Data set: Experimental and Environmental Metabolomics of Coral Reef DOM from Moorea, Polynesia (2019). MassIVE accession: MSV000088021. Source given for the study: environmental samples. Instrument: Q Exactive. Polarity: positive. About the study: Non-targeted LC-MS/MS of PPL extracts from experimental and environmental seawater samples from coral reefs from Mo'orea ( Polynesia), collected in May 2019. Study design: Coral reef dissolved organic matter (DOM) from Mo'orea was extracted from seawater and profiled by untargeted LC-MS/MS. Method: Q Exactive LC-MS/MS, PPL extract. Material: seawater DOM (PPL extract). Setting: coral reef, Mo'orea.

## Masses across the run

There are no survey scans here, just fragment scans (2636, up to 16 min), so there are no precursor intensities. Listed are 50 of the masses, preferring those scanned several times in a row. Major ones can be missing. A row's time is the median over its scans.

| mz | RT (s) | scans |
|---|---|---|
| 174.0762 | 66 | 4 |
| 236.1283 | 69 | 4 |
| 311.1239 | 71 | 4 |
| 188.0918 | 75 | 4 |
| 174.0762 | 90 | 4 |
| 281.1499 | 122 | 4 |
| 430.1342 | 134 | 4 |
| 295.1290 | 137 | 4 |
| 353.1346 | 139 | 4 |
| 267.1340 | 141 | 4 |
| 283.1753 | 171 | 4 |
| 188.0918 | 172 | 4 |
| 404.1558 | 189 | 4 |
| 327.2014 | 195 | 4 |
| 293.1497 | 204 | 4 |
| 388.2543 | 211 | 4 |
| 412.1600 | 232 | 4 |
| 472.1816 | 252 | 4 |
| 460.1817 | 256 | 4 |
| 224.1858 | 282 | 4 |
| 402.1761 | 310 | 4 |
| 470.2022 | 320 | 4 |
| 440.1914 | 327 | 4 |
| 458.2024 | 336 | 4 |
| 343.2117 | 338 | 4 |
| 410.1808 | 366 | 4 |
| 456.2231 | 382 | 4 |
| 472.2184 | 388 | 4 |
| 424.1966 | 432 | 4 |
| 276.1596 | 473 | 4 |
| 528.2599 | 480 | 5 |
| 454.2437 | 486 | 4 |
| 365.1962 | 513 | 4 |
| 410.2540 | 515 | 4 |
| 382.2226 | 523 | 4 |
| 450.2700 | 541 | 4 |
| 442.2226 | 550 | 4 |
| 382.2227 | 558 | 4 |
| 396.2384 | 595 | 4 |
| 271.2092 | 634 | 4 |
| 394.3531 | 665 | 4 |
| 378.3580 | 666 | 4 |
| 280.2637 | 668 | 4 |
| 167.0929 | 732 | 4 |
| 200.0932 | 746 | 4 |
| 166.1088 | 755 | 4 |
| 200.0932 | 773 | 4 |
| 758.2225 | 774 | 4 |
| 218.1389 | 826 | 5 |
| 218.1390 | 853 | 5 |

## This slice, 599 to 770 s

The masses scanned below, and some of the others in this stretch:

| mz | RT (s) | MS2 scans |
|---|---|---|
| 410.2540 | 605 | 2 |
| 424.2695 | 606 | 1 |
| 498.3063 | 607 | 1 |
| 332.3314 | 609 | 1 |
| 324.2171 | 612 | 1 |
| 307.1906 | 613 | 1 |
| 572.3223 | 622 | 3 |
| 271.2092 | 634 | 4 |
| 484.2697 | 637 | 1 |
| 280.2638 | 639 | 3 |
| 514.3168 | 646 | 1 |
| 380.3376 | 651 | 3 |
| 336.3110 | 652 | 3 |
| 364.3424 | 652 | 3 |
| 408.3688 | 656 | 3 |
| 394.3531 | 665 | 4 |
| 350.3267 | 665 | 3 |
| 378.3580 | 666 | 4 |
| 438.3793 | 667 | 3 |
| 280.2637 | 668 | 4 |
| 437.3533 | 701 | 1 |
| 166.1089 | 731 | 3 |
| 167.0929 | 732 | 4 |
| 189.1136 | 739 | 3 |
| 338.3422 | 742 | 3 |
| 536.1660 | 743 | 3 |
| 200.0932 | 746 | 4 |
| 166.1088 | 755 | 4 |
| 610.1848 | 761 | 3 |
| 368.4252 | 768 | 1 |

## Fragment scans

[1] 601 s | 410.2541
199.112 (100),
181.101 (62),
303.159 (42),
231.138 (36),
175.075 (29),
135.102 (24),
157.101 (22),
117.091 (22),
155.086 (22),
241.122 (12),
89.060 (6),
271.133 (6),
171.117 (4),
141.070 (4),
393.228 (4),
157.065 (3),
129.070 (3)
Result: C22H36NO6+; most likely C22H32O6 as [M+NH4]+. No structure assigned. Confidence 0.89.
Annotated peaks: m/z 117.091 C6H13O2+; m/z 135.102 C6H15O3+; m/z 155.086 C12H11+; m/z 157.101 C12H13+; m/z 171.117 C13H15+; m/z 175.075 C11H11O2+; m/z 181.101 C14H13+; m/z 199.112 C14H15O+; m/z 231.138 C15H19O2+

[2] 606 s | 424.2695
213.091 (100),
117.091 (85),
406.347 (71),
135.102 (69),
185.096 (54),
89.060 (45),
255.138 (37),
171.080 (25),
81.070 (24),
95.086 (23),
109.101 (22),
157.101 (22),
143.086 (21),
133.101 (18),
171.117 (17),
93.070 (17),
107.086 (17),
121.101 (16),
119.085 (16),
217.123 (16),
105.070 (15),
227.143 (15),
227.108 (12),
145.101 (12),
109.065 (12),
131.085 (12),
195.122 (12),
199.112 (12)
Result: C23H38NO6+; most likely C23H34O6 as [M+NH4]+. No structure assigned. Confidence 0.92.
Annotated peaks: m/z 81.070 C6H9+; m/z 93.070 C7H9+; m/z 95.086 C7H11+; m/z 105.070 C8H9+; m/z 107.086 C8H11+; m/z 109.065 C7H9O+; m/z 109.101 C8H13+; m/z 117.091 C6H13O2+; m/z 119.085 C9H11+; m/z 121.101 C9H13+; m/z 131.085 C10H11+; m/z 133.101 C10H13+; m/z 135.102 C6H15O3+; m/z 143.086 C11H11+; m/z 145.101 C11H13+; m/z 157.101 C12H13+; m/z 171.080 C12H11O+; m/z 171.117 C13H15+; m/z 185.096 C13H13O+; m/z 199.112 C14H15O+; m/z 213.091 C14H13O2+; m/z 217.123 C14H17O2+; m/z 227.143 C16H19O+

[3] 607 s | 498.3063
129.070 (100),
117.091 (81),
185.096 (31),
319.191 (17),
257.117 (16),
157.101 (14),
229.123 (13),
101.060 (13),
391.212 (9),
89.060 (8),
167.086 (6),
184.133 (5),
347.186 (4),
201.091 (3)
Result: C26H44NO8+; most likely C26H40O8 as [M+NH4]+. No structure assigned. Confidence 0.98.
Annotated peaks: m/z 89.060 C4H9O2+; m/z 101.060 C5H9O2+; m/z 117.091 C6H13O2+; m/z 129.070 C10H9+; m/z 157.101 C12H13+; m/z 167.086 C13H11+; m/z 184.133 C10H18NO2+; m/z 185.096 C13H13O+; m/z 229.123 C15H17O2+; m/z 257.117 C16H17O3+; m/z 319.191 C19H27O4+

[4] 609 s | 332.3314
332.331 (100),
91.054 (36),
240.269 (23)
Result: The ion is C23H42N+. Confidence 1.00. Likely class: Benzene and substituted derivatives.
Annotated peaks: m/z 91.054 C7H7+; m/z 240.269 C16H34N+ loss of C7H8; m/z 332.331 C23H42N+ (precursor)

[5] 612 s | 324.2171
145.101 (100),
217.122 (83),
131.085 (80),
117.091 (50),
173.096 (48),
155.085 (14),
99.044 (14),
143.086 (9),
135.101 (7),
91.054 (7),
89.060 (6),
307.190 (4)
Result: The ion is C18H30NO4+. Confidence 1.00.
Annotated peaks: m/z 91.054 C7H7+; m/z 99.044 C5H7O2+; m/z 117.091 C6H13O2+; m/z 131.085 C10H11+; m/z 135.101 C6H15O3+; m/z 143.086 C11H11+; m/z 145.101 C11H13+; m/z 155.085 C12H11+; m/z 173.096 C12H13O+

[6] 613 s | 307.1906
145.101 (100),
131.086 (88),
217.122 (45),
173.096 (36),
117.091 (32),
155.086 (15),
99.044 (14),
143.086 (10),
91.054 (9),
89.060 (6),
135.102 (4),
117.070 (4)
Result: The ion is C18H27O4+. Confidence 1.00.
Annotated peaks: m/z 91.054 C7H7+; m/z 99.044 C5H7O2+; m/z 117.091 C6H13O2+; m/z 131.086 C10H11+; m/z 135.102 C6H15O3+; m/z 143.086 C11H11+; m/z 145.101 C11H13+; m/z 155.086 C12H11+; m/z 173.096 C12H13O+; m/z 217.122 C14H17O2+ loss of C4H10O2

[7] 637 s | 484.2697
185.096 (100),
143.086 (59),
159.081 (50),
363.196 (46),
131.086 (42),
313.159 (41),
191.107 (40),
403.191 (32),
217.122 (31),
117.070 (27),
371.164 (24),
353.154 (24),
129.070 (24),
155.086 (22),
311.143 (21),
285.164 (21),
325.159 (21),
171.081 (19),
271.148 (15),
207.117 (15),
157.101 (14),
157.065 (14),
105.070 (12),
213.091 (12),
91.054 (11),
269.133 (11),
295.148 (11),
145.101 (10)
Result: Tentative composition C28H38NO6+. Confidence 0.78.
Annotated peaks: m/z 91.054 C7H7+; m/z 105.070 C8H9+; m/z 117.070 C9H9+; m/z 129.070 C10H9+; m/z 131.086 C10H11+; m/z 143.086 C11H11+; m/z 145.101 C11H13+; m/z 155.086 C12H11+; m/z 157.065 C11H9O+; m/z 157.101 C12H13+; m/z 159.081 C11H11O+; m/z 171.081 C12H11O+; m/z 185.096 C13H13O+; m/z 191.107 C12H15O2+; m/z 207.117 C16H15+; m/z 213.091 C14H13O2+; m/z 217.122 C14H17O2+; m/z 353.154 C25H21O2+; m/z 363.196 C24H27O3+; m/z 371.164 C25H23O3+; m/z 403.191 C26H27O4+

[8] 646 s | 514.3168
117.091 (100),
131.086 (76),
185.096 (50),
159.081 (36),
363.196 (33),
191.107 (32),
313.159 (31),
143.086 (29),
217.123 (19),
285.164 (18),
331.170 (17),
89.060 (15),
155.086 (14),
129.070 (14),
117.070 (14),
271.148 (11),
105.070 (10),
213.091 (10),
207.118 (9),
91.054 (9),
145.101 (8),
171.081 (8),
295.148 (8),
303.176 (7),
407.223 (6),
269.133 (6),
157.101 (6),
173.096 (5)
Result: Tentative composition C30H44NO6+. Confidence 0.61.
Annotated peaks: m/z 91.054 C7H7+; m/z 105.070 C8H9+; m/z 117.070 C9H9+; m/z 117.091 C6H13O2+; m/z 129.070 C10H9+; m/z 131.086 C10H11+; m/z 143.086 C11H11+; m/z 145.101 C11H13+; m/z 155.086 C12H11+; m/z 157.101 C12H13+; m/z 159.081 C11H11O+; m/z 171.081 C12H11O+; m/z 173.096 C12H13O+; m/z 185.096 C13H13O+; m/z 191.107 C12H15O2+; m/z 207.118 C16H15+; m/z 213.091 C14H13O2+; m/z 217.123 C14H17O2+; m/z 269.133 C21H17+; m/z 271.148 C21H19+

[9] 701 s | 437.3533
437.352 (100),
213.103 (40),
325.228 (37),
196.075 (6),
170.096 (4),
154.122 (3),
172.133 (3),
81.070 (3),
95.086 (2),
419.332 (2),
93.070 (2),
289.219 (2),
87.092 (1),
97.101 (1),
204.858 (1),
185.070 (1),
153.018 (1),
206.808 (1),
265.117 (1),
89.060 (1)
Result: Tentative composition C29H45N2O+. Confidence 0.68.
Annotated peaks: m/z 81.070 C6H9+; m/z 93.070 C7H9+; m/z 95.086 C7H11+; m/z 154.122 C9H16NO+; m/z 170.096 C12H12N+; m/z 196.075 C13H10NO+; m/z 213.103 C13H13N2O+; m/z 325.228 C21H29N2O+; m/z 437.352 C29H45N2O+ (precursor)

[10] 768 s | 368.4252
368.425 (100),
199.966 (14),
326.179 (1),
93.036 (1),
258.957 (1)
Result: Tentative composition C25H54N+.

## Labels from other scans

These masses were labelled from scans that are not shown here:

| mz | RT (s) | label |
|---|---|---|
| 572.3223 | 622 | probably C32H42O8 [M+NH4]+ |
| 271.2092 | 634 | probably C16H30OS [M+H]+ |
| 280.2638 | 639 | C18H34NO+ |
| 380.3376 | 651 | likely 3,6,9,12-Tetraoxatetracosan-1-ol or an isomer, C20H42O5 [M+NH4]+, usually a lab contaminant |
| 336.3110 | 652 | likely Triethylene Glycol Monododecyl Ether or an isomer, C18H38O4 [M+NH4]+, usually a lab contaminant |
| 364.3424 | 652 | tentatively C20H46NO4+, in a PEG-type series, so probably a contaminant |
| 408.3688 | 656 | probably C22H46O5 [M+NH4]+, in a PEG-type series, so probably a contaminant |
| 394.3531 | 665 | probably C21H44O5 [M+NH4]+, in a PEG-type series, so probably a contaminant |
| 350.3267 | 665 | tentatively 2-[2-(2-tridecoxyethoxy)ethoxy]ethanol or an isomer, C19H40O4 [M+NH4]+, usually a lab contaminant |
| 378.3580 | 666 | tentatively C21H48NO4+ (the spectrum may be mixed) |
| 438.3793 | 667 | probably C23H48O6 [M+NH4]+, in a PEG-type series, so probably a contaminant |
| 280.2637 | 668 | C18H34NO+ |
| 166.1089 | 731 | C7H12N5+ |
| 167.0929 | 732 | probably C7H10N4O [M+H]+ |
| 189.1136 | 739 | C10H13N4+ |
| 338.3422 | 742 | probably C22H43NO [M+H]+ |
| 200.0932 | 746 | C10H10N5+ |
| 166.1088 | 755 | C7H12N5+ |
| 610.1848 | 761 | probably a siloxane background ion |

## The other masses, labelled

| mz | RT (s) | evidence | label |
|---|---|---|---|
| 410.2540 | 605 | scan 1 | probably C22H32O6 [M+NH4]+ |
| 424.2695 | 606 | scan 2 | probably C23H34O6 [M+NH4]+ |
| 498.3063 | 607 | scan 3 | probably C26H40O8 [M+NH4]+ |
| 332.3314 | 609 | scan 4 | C23H42N+ |
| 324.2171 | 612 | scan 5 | C18H30NO4+ |
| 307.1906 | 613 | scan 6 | C18H27O4+ |
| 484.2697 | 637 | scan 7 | tentatively C28H38NO6+ |
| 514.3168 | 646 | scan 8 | tentatively C30H44NO6+ |
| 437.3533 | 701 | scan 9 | tentatively C29H45N2O+ |
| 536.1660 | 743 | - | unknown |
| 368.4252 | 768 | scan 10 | tentatively C25H54N+ |